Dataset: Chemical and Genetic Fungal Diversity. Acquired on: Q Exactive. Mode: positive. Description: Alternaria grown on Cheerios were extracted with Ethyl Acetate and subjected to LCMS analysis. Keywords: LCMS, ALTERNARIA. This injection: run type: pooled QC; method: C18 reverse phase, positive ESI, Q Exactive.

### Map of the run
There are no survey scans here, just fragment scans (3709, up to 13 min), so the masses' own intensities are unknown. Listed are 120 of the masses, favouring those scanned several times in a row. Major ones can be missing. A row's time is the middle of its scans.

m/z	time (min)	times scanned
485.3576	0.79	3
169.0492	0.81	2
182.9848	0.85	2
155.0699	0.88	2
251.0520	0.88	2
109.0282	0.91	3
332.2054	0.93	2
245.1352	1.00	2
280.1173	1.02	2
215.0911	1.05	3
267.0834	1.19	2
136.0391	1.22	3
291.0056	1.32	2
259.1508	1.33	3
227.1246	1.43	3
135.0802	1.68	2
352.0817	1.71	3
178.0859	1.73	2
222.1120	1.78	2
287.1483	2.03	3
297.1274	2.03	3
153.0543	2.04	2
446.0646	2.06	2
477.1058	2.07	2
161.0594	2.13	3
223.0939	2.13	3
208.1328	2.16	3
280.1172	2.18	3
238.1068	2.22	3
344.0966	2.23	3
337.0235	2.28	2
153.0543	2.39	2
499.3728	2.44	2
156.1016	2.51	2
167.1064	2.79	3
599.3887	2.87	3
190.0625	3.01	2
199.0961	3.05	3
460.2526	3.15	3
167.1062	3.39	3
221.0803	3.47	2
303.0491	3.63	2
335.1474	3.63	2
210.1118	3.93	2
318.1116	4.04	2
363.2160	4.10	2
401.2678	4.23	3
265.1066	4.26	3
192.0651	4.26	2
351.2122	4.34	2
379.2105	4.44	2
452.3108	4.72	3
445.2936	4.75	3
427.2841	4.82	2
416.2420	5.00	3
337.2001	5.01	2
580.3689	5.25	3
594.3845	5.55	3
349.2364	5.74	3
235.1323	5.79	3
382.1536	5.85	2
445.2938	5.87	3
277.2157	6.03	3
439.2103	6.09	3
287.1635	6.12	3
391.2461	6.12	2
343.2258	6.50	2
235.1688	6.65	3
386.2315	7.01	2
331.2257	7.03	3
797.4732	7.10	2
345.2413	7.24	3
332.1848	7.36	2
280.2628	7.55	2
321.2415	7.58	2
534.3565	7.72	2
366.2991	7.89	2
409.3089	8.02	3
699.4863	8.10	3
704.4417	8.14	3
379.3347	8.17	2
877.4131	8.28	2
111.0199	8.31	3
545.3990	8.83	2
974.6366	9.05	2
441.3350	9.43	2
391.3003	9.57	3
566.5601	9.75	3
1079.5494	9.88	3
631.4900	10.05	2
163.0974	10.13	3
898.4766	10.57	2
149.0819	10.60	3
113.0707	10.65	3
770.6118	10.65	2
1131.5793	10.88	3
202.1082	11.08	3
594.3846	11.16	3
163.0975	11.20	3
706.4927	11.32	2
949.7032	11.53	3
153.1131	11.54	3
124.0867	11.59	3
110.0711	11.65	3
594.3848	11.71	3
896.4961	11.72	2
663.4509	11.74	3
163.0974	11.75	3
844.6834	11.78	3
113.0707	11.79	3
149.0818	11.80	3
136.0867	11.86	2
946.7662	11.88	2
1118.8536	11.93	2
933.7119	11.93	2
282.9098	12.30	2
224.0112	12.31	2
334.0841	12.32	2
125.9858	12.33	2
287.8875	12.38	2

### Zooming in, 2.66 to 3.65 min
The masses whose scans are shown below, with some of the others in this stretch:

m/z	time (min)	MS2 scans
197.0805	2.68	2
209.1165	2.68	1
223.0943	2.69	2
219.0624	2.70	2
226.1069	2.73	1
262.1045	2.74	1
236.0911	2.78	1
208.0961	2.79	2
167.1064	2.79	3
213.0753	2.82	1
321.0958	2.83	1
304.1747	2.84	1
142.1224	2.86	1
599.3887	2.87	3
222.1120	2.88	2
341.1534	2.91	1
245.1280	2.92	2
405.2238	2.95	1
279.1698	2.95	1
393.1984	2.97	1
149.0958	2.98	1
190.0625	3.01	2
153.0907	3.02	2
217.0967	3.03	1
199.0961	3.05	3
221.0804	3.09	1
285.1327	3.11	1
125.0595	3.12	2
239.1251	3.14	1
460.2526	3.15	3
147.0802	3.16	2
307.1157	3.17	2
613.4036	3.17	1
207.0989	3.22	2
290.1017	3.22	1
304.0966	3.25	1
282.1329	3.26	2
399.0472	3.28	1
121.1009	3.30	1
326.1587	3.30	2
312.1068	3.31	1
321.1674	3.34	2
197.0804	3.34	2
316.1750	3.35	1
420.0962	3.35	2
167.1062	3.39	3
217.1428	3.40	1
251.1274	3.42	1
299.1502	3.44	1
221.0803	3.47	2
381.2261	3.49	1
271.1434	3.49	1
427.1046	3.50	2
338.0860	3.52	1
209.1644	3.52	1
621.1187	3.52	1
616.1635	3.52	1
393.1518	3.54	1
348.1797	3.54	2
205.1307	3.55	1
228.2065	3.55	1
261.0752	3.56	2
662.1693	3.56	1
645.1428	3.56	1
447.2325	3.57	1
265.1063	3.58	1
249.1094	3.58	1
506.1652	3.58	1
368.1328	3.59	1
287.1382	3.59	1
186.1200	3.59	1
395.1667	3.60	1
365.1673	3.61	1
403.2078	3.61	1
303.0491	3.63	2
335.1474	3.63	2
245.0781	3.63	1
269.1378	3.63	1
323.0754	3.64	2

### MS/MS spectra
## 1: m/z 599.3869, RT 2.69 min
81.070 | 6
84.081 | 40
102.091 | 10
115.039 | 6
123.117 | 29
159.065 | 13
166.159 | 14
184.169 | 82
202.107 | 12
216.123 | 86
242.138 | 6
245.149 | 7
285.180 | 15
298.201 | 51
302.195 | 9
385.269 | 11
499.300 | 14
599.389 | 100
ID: Best ion formula, uncertain: C31H55N2O9+.
Peak formulas, by exact mass: m/z 599.389 C31H55N2O9+ (precursor); m/z 499.300 C25H43N2O8+ (loss of C6H12O); m/z 385.269 C20H37N2O5+; m/z 302.195 C15H28NO5+; m/z 298.201 C16H28NO4+; m/z 285.180 C14H25N2O4+; m/z 245.149 C11H21N2O4+; m/z 242.138 C12H20NO4+; m/z 216.123 C10H18NO4+; m/z 202.107 C9H16NO4+; m/z 184.169 C11H22NO+; m/z 166.159 C11H20N+; m/z 159.065 C7H11O4+; m/z 123.117 C9H15+; m/z 115.039 C5H7O3+; m/z 102.091 C5H12NO+; m/z 84.081 C5H10N+; m/z 81.070 C6H9+

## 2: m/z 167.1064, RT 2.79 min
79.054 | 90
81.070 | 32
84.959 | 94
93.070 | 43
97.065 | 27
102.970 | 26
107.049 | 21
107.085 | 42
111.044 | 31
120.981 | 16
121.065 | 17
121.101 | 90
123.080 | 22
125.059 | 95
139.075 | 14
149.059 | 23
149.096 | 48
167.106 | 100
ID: Likely formula C10H14O2 ([M+H]+, ion C10H15O2+).
Possible structures for C10H14O2 [M+H]+ (probability): Perillic acid, C=C(C)C1CC=C(C(=O)O)CC1 (20%); myrtenic acid, CC1(C)C2CC=C(C(=O)O)C1C2 (6%); not listed (74%)
Peak formulas, by exact mass: m/z 167.106 C10H15O2+ (precursor); m/z 149.096 C10H13O+ (loss of H2O); m/z 139.075 C8H11O2+ (loss of C2H4); m/z 125.059 C7H9O2+ (loss of C3H6); m/z 123.080 C8H11O+ (loss of C2H4O); m/z 121.101 C9H13+ (loss of CH2O2); m/z 121.065 C8H9O+ (loss of C2H6O); m/z 111.044 C6H7O2+ (loss of C4H8); m/z 107.085 C8H11+ (loss of C2H4O2); m/z 107.049 C7H7O+ (loss of C3H8O); m/z 97.065 C6H9O+ (loss of C4H6O); m/z 93.070 C7H9+ (loss of C3H6O2); m/z 81.070 C6H9+ (loss of C4H6O2); m/z 79.054 C6H7+ (loss of C4H8O2)

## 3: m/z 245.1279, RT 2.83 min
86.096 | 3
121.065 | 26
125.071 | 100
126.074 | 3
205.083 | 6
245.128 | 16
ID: Best ion formula, uncertain: C14H17N2O2+.
Peak formulas, by exact mass: m/z 245.128 C14H17N2O2+ (precursor); m/z 125.071 C6H9N2O+ (loss of C8H8O); m/z 121.065 C8H9O+ (loss of C6H8N2O)

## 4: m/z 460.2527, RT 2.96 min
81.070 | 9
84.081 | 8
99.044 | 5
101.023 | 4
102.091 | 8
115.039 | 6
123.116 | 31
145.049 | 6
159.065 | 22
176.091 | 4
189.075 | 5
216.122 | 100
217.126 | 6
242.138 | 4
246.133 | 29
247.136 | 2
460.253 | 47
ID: Best ion formula, uncertain: C22H38NO9+.
Peak formulas, by exact mass: m/z 460.253 C22H38NO9+ (precursor); m/z 246.133 C11H20NO5+; m/z 242.138 C12H20NO4+; m/z 216.122 C10H18NO4+; m/z 189.075 C8H13O5+; m/z 176.091 C7H14NO4+; m/z 159.065 C7H11O4+; m/z 145.049 C6H9O4+; m/z 123.116 C9H15+; m/z 115.039 C5H7O3+; m/z 102.091 C5H12NO+; m/z 99.044 C5H7O2+; m/z 84.081 C5H10N+; m/z 81.070 C6H9+

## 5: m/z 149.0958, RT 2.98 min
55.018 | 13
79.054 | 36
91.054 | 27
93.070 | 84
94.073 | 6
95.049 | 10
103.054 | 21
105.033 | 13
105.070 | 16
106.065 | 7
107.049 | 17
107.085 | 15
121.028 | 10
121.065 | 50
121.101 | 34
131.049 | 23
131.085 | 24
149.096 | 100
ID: Ion formula C10H13O+; adduct and structure open.
Peak formulas, by exact mass: m/z 149.096 C10H13O+ (precursor); m/z 131.085 C10H11+ (loss of H2O); m/z 121.101 C9H13+ (loss of CO); m/z 121.065 C8H9O+ (loss of C2H4); m/z 107.085 C8H11+ (loss of C2H2O); m/z 107.049 C7H7O+ (loss of C3H6); m/z 105.070 C8H9+ (loss of C2H4O); m/z 105.033 C7H5O+ (loss of C3H8); m/z 103.054 C8H7+ (loss of C2H6O); m/z 95.049 C6H7O+ (loss of C4H6); m/z 93.070 C7H9+ (loss of C3H4O); m/z 91.054 C7H7+ (loss of C3H6O); m/z 79.054 C6H7+ (loss of C4H6O); m/z 55.018 C3H3O+ (loss of C7H10)

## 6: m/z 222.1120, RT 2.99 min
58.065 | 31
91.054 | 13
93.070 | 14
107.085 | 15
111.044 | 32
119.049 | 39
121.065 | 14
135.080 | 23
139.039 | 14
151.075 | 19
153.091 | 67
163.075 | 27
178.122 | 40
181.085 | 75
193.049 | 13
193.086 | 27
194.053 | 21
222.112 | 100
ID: Ion formula C12H16NO3+; adduct and structure open.
Peak formulas, by exact mass: m/z 222.112 C12H16NO3+ (precursor); m/z 193.086 C11H13O3+ (loss of CH3N); m/z 181.085 C10H13O3+ (loss of C2H3N); m/z 178.122 C11H16NO+ (loss of CO2); m/z 163.075 C10H11O2+ (loss of C2H5NO); m/z 153.091 C9H13O2+ (loss of C3H3NO); m/z 151.075 C9H11O2+ (loss of C3H5NO); m/z 139.039 C7H7O3+ (loss of C5H9N); m/z 135.080 C9H11O+ (loss of C3H5NO2); m/z 121.065 C8H9O+ (loss of C4H7NO2); m/z 119.049 C8H7O+ (loss of C4H9NO2); m/z 111.044 C6H7O2+ (loss of C6H9NO); m/z 107.085 C8H11+ (loss of C4H5NO3); m/z 93.070 C7H9+ (loss of C5H7NO3); m/z 91.054 C7H7+ (loss of C5H9NO3); m/z 58.065 C3H8N+ (loss of C9H8O3)

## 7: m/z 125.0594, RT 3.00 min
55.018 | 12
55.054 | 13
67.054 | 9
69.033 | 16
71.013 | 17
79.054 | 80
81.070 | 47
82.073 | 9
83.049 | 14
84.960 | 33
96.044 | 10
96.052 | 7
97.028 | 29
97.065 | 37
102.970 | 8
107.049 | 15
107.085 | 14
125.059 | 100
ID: Ion formula C7H9O2+; adduct and structure open.
Peak formulas, by exact mass: m/z 125.059 C7H9O2+ (precursor); m/z 107.049 C7H7O+ (loss of H2O); m/z 97.065 C6H9O+ (loss of CO); m/z 97.028 C5H5O2+ (loss of C2H4); m/z 83.049 C5H7O+ (loss of C2H2O); m/z 81.070 C6H9+ (loss of CO2); m/z 79.054 C6H7+ (loss of CH2O2); m/z 71.013 C3H3O2+ (loss of C4H6); m/z 69.033 C4H5O+ (loss of C3H4O); m/z 67.054 C5H7+ (loss of C2H2O2); m/z 55.054 C4H7+ (loss of C3H2O2); m/z 55.018 C3H3O+ (loss of C4H6O)

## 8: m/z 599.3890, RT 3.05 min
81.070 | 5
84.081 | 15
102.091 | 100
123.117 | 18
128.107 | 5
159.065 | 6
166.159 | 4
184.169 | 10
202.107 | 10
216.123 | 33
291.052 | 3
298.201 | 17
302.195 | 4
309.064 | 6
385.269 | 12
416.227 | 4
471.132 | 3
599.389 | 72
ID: Small ions: 159.065 C7H11O4+, 123.117 C9H15+, 102.091 C5H12NO+, 84.081 C5H10N+, 81.070 C6H9+. Formula candidates: C31H55N2O9+ 0.46. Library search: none.

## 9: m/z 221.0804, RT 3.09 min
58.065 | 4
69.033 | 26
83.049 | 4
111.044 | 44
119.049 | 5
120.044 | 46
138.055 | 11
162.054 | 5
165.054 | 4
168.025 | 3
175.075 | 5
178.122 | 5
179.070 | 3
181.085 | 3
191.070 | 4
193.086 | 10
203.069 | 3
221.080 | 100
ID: Ion formula C12H13O4+; adduct and structure open.
Peak formulas, by exact mass: m/z 221.080 C12H13O4+ (precursor); m/z 203.069 C12H11O3+ (loss of H2O); m/z 193.086 C11H13O3+ (loss of CO); m/z 191.070 C11H11O3+ (loss of CH2O); m/z 179.070 C10H11O3+ (loss of C2H2O); m/z 175.075 C11H11O2+ (loss of CH2O2); m/z 165.054 C9H9O3+ (loss of C3H4O); m/z 119.049 C8H7O+ (loss of C4H6O3); m/z 111.044 C6H7O2+ (loss of C6H6O2); m/z 83.049 C5H7O+ (loss of C7H6O3); m/z 69.033 C4H5O+ (loss of C8H8O3)

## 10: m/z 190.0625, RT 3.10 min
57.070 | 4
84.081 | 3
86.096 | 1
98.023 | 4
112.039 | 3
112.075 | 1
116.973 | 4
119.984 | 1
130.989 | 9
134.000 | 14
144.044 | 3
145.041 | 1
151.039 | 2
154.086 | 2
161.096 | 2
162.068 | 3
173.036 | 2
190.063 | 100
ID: Likely formula C8H12ClNO2 ([M+H]+, ion C8H13ClNO2+).
Peak formulas, by exact mass: m/z 190.063 C8H13ClNO2+ (precursor); m/z 173.036 C8H10ClO2+ (loss of NH3); m/z 162.068 C7H13ClNO+ (loss of CO); m/z 154.086 C8H12NO2+ (loss of HCl); m/z 145.041 C7H10ClO+ (loss of CH3NO); m/z 134.000 C4H5ClNO2+ (loss of C4H8); m/z 130.989 C5H4ClO2+ (loss of C3H9N); m/z 119.984 C3H3ClNO2+ (loss of C5H10); m/z 116.973 C4H2ClO2+ (loss of C4H11N); m/z 112.075 C6H10NO+ (loss of C2H3ClO); m/z 112.039 C5H6NO2+ (loss of C3H7Cl); m/z 98.023 C4H4NO2+ (loss of C4H9Cl); m/z 86.096 C5H12N+ (loss of C3HClO2); m/z 84.081 C5H10N+ (loss of C3H3ClO2); m/z 57.070 C4H9+ (loss of C4H4ClNO2)

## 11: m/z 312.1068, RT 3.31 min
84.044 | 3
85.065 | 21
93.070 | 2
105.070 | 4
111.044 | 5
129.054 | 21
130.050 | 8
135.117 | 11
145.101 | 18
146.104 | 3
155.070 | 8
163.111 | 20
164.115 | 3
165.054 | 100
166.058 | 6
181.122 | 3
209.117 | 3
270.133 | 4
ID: Ion formula C14H18NO7+; adduct and structure open.
Peak formulas, by exact mass: m/z 165.054 C9H9O3+ (loss of C5H9NO4); m/z 163.111 C11H15O+ (loss of C3H3NO6); m/z 155.070 C8H11O3+ (loss of C6H7NO4); m/z 145.101 C11H13+ (loss of C3H5NO7); m/z 135.117 C10H15+ (loss of C4H3NO7); m/z 130.050 C5H8NO3+ (loss of C9H10O4); m/z 129.054 C6H9O3+ (loss of C8H9NO4); m/z 111.044 C6H7O2+; m/z 105.070 C8H9+; m/z 85.065 C5H9O+

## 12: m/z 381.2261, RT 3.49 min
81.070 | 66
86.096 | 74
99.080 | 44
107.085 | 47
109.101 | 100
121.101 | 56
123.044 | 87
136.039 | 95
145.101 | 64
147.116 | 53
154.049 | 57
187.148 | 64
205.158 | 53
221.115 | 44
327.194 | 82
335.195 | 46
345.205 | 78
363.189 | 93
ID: Mass differences fit 2 H2O to 345.205, 3 H2O to 327.194. Small ions: 154.049 C7H8NO3+, 147.116 C11H15+, 145.101 C11H13+, 123.044 C7H7O2+, 121.101 C9H13+, 109.101 C8H13+, 107.085 C8H11+, 99.080 C6H11O+, 86.096 C5H12N+, 81.070 C6H9+. No formula scored well. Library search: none.

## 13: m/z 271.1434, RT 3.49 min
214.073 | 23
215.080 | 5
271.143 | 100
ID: [M+H]+ of C16H18N2O2, probably Quinolactacin A, CCC(C)C1N=C(O)c2c1n(C)c1ccccc1c2=O.
Possible structures for C16H18N2O2 [M+H]+ (probability): Quinolactacin A, CCC(C)C1N=C(O)c2c1n(C)c1ccccc1c2=O (89%); Quinolactacin E, CC(C)CC1NC(=O)c2c1n(C)c1ccccc1c2=O (3%); not listed (8%)
Peak formulas, by exact mass: m/z 271.143 C16H19N2O2+ (precursor); m/z 214.073 C12H10N2O2+•

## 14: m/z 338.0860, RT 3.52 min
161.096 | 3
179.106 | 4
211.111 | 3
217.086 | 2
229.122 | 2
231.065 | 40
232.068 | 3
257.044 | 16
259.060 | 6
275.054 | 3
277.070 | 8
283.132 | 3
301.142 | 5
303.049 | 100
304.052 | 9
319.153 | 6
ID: Tentatively alternarian acid, COc1cc(O)c(C(=O)O)c(-c2c(C)cc(C(=O)O)oc2=O)c1 or a related isomer (C15H12O8, [M+NH4]+).
Possible structures for C15H12O8 [M+NH4]+ (probability): alternarian acid, COc1cc(O)c(C(=O)O)c(-c2c(C)cc(C(=O)O)oc2=O)c1 (41%); COc1cc(O)cc(-c2c(C)cc(C(=O)O)oc2=O)c1C(=O)O (6%); COc1cc(O)c2c(=O)oc(C(=O)O)c(C(C)=CC(=O)O)c2c1 (5%); COc1cc(O)c(C(=O)O)c(-c2c(C)cc(=O)oc2C(=O)O)c1 (3%); not listed (45%)
Peak formulas, by exact mass: m/z 303.049 C15H11O7+ (loss of H2O + NH3); m/z 277.070 C14H13O6+ (loss of CH3NO2); m/z 259.060 C14H11O5+ (loss of CH5NO3); m/z 257.044 C14H9O5+; m/z 231.065 C13H11O4+ (loss of C2H5NO4)

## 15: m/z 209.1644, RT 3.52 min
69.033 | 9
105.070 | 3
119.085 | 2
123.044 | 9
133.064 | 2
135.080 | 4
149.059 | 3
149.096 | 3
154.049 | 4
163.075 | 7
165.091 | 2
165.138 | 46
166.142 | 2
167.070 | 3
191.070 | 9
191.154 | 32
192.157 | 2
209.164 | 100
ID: Best ion formula, uncertain: C12H21N2O+.
Peak formulas, by exact mass: m/z 209.164 C12H21N2O+ (precursor); m/z 191.154 C12H19N2+ (loss of H2O); m/z 165.138 C10H17N2+ (loss of C2H4O); m/z 149.096 C10H13O+ (loss of C2H8N2); m/z 135.080 C9H11O+ (loss of C3H10N2); m/z 119.085 C9H11+ (loss of C3H10N2O); m/z 105.070 C8H9+ (loss of C4H12N2O); m/z 69.033 C4H5O+ (loss of C8H16N2)

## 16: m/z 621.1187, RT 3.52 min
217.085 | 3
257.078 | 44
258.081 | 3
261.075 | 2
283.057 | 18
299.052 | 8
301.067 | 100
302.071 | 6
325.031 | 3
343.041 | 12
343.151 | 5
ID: Best ion formula, uncertain: C29H26NaO14+. This ion alone may not settle the call.
Peak formulas, by exact mass: m/z 343.041 C15H12NaO8+; m/z 301.067 C14H14NaO6+; m/z 299.052 C14H12NaO6+; m/z 283.057 C14H12NaO5+; m/z 257.078 C13H14NaO4+

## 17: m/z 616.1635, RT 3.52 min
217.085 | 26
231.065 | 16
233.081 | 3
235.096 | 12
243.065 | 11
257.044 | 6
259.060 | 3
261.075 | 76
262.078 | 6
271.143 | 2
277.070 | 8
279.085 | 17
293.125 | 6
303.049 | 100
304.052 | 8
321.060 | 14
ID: Likely formula C29H26O14 ([M+NH4]+, ion C29H30NO14+). A better scan would help confirm this.
Peak formulas, by exact mass: m/z 321.060 C15H13O8+; m/z 303.049 C15H11O7+; m/z 279.085 C14H15O6+; m/z 277.070 C14H13O6+; m/z 261.075 C14H13O5+; m/z 257.044 C14H9O5+; m/z 243.065 C14H11O4+; m/z 235.096 C13H15O4+; m/z 231.065 C13H11O4+; m/z 217.085 C13H13O3+

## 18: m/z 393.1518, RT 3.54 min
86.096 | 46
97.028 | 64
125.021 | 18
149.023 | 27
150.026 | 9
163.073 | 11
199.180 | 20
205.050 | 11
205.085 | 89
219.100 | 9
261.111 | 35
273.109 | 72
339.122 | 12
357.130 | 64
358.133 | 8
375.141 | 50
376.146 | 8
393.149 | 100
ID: Mass differences fit H2O to 375.141, 2 H2O to 357.130. Small ions: 97.028 C5H5O2+, 86.096 C5H12N+. Formula candidates: C14H26N4O7P+ 0.14. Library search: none.

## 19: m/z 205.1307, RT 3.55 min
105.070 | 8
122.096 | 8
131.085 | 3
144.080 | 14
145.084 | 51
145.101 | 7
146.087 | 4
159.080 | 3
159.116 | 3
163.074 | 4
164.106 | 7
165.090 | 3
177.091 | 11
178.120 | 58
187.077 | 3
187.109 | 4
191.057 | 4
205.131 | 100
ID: Best ion formula, uncertain: C10H18N2NaO+. A better scan would help confirm this.

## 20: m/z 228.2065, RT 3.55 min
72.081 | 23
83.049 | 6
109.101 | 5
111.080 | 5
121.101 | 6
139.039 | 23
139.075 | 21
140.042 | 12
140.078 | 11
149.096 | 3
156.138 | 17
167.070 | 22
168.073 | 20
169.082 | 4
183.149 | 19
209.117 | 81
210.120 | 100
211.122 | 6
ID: Ion formula C12H26N3O+; adduct and structure open. A better scan would help confirm this. Some main peaks are unassigned, so the spectrum may be mixed.

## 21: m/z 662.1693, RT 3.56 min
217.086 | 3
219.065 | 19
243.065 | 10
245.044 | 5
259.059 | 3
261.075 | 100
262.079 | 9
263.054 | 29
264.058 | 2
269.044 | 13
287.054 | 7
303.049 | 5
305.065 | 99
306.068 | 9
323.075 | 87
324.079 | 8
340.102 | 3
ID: Best ion formula, uncertain: C30H32NO16+. This ion alone may not settle the call.
Peak formulas, by exact mass: m/z 323.075 C15H15O8+; m/z 305.065 C15H13O7+; m/z 303.049 C15H11O7+; m/z 287.054 C15H11O6+; m/z 269.044 C15H9O5+; m/z 263.054 C13H11O6+; m/z 261.075 C14H13O5+; m/z 245.044 C13H9O5+; m/z 243.065 C14H11O4+; m/z 219.065 C12H11O4+

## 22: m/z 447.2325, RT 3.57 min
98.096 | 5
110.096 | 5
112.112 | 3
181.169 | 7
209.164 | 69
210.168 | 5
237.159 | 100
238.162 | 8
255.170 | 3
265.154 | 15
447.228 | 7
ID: Formula candidates: C20H35N2O9+ 0.61. Under C20H35N2O9+: fragments: 265.154 C14H21N2O3+, 237.159 C13H21N2O2+, 209.164 C12H21N2O+, 181.169 C11H21N2+, 110.096 C7H12N+, 98.096 C6H12N+. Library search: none.

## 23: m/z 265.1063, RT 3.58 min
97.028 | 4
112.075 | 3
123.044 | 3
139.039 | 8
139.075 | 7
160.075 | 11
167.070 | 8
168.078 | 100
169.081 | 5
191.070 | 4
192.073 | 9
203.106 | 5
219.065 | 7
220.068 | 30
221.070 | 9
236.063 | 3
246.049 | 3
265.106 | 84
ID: Likely formula C14H16O5 ([M+H]+, ion C14H17O5+).
Possible structures for C14H16O5 [M+H]+ (probability): COc1cc(C(C)C2OC(=O)C=C2C)oc(=O)c1C (49%); not listed (51%)
Peak formulas, by exact mass: m/z 265.106 C14H17O5+ (precursor); m/z 219.065 C12H11O4+ (loss of C2H6O); m/z 203.106 C13H15O2+ (loss of CH2O3); m/z 168.078 C9H12O3+•; m/z 167.070 C9H11O3+ (loss of C5H6O2); m/z 139.075 C8H11O2+ (loss of C6H6O3); m/z 139.039 C7H7O3+ (loss of C7H10O2); m/z 97.028 C5H5O2+ (loss of C9H12O3)

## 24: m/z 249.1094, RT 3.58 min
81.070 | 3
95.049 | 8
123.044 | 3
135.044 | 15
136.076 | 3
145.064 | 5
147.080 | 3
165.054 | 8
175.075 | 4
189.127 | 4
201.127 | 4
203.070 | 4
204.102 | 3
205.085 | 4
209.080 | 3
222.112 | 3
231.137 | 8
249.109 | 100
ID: Ion formula C12H18NaO4+; adduct and structure open. This ion alone may not settle the call.
Peak formulas, by exact mass: m/z 249.109 C12H18NaO4+ (precursor); m/z 175.075 C11H11O2+; m/z 165.054 C9H9O3+; m/z 147.080 C10H11O+; m/z 145.064 C10H9O+; m/z 135.044 C8H7O2+; m/z 123.044 C7H7O2+ (loss of C5H11NaO2); m/z 95.049 C6H7O+ (loss of C6H11NaO3); m/z 81.070 C6H9+ (loss of C6H9NaO4)

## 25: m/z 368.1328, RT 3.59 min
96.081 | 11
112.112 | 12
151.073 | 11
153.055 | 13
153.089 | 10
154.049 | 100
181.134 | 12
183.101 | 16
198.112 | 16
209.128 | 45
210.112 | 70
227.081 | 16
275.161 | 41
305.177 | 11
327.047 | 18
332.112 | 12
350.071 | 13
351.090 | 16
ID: Best ion formula, uncertain: C17H22NO8+.
Peak formulas, by exact mass: m/z 332.112 C17H18NO6+ (loss of 2 H2O); m/z 210.112 C11H16NO3+ (loss of C6H6O5); m/z 198.112 C10H16NO3+ (loss of C7H6O5); m/z 183.101 C10H15O3+ (loss of C7H7NO5); m/z 154.049 C7H8NO3+; m/z 153.055 C8H9O3+; m/z 112.112 C7H14N+; m/z 96.081 C6H10N+

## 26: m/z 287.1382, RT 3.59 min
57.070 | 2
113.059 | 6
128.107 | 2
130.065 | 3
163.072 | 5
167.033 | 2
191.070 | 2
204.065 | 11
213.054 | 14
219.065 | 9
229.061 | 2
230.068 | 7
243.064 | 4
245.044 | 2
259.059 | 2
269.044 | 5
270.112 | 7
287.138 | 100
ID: Ion formula C16H19N2O3+; adduct and structure open.
Peak formulas, by exact mass: m/z 287.138 C16H19N2O3+ (precursor); m/z 270.112 C16H16NO3+ (loss of NH3); m/z 230.068 C12H10N2O3+•; m/z 229.061 C12H9N2O3+ (loss of C4H10); m/z 213.054 C13H9O3+ (loss of C3H10N2); m/z 204.065 C11H10NO3+ (loss of C5H9N); m/z 191.070 C11H11O3+ (loss of C5H8N2); m/z 130.065 C9H8N+ (loss of C7H11NO3); m/z 128.107 C7H14NO+ (loss of C9H5NO2); m/z 113.059 C6H9O2+ (loss of C10H10N2O); m/z 57.070 C4H9+

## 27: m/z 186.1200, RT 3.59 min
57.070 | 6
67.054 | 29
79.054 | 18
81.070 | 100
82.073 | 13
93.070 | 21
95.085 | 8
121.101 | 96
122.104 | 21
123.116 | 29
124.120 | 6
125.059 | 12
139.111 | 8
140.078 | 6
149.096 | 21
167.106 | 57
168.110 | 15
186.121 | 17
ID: Likely formula C10H16O3 ([M+H]+, ion C10H17O3+). What was isolated is the M+1 isotope of that ion.

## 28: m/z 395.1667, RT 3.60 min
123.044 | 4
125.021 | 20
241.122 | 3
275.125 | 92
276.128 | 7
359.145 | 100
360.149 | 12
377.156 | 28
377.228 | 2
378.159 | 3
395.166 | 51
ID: Likely formula C18H28O8 ([M+Na]+, ion C18H28NaO8+).
Peak formulas, by exact mass: m/z 395.166 C18H28NaO8+ (precursor); m/z 377.156 C18H26NaO7+ (loss of H2O); m/z 275.125 C14H20NaO4+ (loss of C4H8O4); m/z 125.021 C4H6NaO3+

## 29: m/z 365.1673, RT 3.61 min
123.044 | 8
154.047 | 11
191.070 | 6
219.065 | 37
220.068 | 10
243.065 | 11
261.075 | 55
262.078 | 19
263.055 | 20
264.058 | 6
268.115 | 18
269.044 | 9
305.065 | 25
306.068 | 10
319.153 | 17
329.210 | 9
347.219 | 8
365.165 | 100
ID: Best ion formula, uncertain: C16H26N2NaO6+. A better scan would help confirm this.

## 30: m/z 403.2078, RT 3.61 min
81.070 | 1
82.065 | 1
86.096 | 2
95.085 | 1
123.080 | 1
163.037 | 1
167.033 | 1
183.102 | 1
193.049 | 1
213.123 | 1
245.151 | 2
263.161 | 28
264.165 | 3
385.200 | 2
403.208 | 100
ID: Likely formula C21H32O6 ([M+Na]+, ion C21H32NaO6+).
Possible structures for C21H32O6 [M+Na]+ (probability): Tricycloalterfurene C, CC(=CC1CC2(C)OC3=C(CC2O1)C(=O)CCC3O)CCC(O)C(C)(C)O (13%); Tricycloalterfurene D, CC(=CC1CC2(C)OC3=C(CC2O1)C(=O)C(O)CC3)CCC(O)C(C)(C)O (13%); CC1CC(=O)C2=C(O1)OC1(C)CCC3(O)C(C)(C)C(O)CC(O)C3(C)C1C2 (6%); not listed (68%)
Peak formulas, by exact mass: m/z 403.208 C21H32NaO6+ (precursor); m/z 263.161 C14H24NaO3+ (loss of C7H8O3); m/z 245.151 C14H22NaO2+ (loss of C7H10O4); m/z 123.080 C8H11O+

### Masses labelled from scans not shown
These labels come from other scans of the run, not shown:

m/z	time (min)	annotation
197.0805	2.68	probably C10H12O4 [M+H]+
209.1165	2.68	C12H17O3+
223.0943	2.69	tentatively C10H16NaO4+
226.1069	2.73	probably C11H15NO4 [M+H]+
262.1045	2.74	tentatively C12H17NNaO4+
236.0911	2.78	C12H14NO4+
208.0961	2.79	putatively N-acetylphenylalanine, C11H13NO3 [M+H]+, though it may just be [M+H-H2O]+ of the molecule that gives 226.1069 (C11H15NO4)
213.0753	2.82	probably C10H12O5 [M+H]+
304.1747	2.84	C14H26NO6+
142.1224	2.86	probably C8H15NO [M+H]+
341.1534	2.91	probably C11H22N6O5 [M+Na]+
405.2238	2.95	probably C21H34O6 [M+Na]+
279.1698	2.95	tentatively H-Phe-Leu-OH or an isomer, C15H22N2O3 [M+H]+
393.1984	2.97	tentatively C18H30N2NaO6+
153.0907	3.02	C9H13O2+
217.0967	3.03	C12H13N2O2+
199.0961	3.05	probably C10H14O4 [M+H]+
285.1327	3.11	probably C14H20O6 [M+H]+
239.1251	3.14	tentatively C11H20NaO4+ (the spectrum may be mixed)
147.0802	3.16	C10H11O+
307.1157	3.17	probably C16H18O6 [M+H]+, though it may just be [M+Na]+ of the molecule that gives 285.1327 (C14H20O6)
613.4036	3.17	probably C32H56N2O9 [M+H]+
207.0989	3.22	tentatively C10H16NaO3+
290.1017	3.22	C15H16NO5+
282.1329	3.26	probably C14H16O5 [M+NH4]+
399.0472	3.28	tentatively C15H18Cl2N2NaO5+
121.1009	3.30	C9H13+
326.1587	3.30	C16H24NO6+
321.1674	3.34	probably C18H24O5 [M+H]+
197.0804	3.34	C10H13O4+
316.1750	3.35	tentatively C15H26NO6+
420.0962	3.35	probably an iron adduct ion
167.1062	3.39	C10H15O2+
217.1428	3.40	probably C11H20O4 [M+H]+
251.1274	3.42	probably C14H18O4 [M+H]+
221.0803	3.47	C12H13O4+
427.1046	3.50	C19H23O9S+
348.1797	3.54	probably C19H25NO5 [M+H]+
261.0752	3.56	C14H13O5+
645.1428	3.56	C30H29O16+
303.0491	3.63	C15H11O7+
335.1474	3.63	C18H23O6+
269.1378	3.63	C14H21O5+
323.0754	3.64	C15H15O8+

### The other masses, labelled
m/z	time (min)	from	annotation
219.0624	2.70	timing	probably [M+Na]+ of the molecule that gives 197.0805 (C10H12O4)
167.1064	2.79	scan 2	probably C10H14O2 [M+H]+
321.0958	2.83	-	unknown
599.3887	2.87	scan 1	tentatively C31H55N2O9+
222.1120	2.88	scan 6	C12H16NO3+
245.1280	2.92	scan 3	tentatively C14H17N2O2+
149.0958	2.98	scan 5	C10H13O+
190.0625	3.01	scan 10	probably C8H12ClNO2 [M+H]+
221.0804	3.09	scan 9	C12H13O4+
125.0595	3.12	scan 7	C7H9O2+
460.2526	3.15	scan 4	tentatively C22H38NO9+
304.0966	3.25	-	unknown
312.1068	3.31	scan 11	C14H18NO7+
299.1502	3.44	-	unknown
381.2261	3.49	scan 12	unknown
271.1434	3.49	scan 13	likely Quinolactacin A, C16H18N2O2 [M+H]+
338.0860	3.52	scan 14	tentatively alternarian acid or an isomer, C15H12O8 [M+NH4]+
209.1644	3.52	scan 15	tentatively C12H21N2O+
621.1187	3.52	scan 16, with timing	probably [M+Na]+ of the molecule that gives 616.1635 (C29H26O14)
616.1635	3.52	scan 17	probably C29H26O14 [M+NH4]+
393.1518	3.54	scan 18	unknown
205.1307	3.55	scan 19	tentatively C10H18N2NaO+
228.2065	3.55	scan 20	probably C12H26N3O+ (the spectrum may be mixed)
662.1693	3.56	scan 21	tentatively C30H32NO16+
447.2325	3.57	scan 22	unknown
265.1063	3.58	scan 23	probably C14H16O5 [M+H]+
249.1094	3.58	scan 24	probably C12H18NaO4+
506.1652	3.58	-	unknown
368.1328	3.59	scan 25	tentatively C17H22NO8+
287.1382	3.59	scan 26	C16H19N2O3+
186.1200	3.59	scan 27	perhaps an isotope peak of C10H17O3+
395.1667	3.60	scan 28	probably C18H28O8 [M+Na]+
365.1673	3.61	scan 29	tentatively C16H26N2NaO6+
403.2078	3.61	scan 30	probably C21H32O6 [M+Na]+
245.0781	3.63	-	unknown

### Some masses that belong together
- At 2.68 min, 2 masses probably come from one molecule, C10H12O4: 197.0805 [M+H]+ and 219.0624 [M+Na]+.
- At 3.52 min, 2 masses probably come from one molecule, C29H26O14: 616.1635 [M+NH4]+ and 621.1187 [M+Na]+.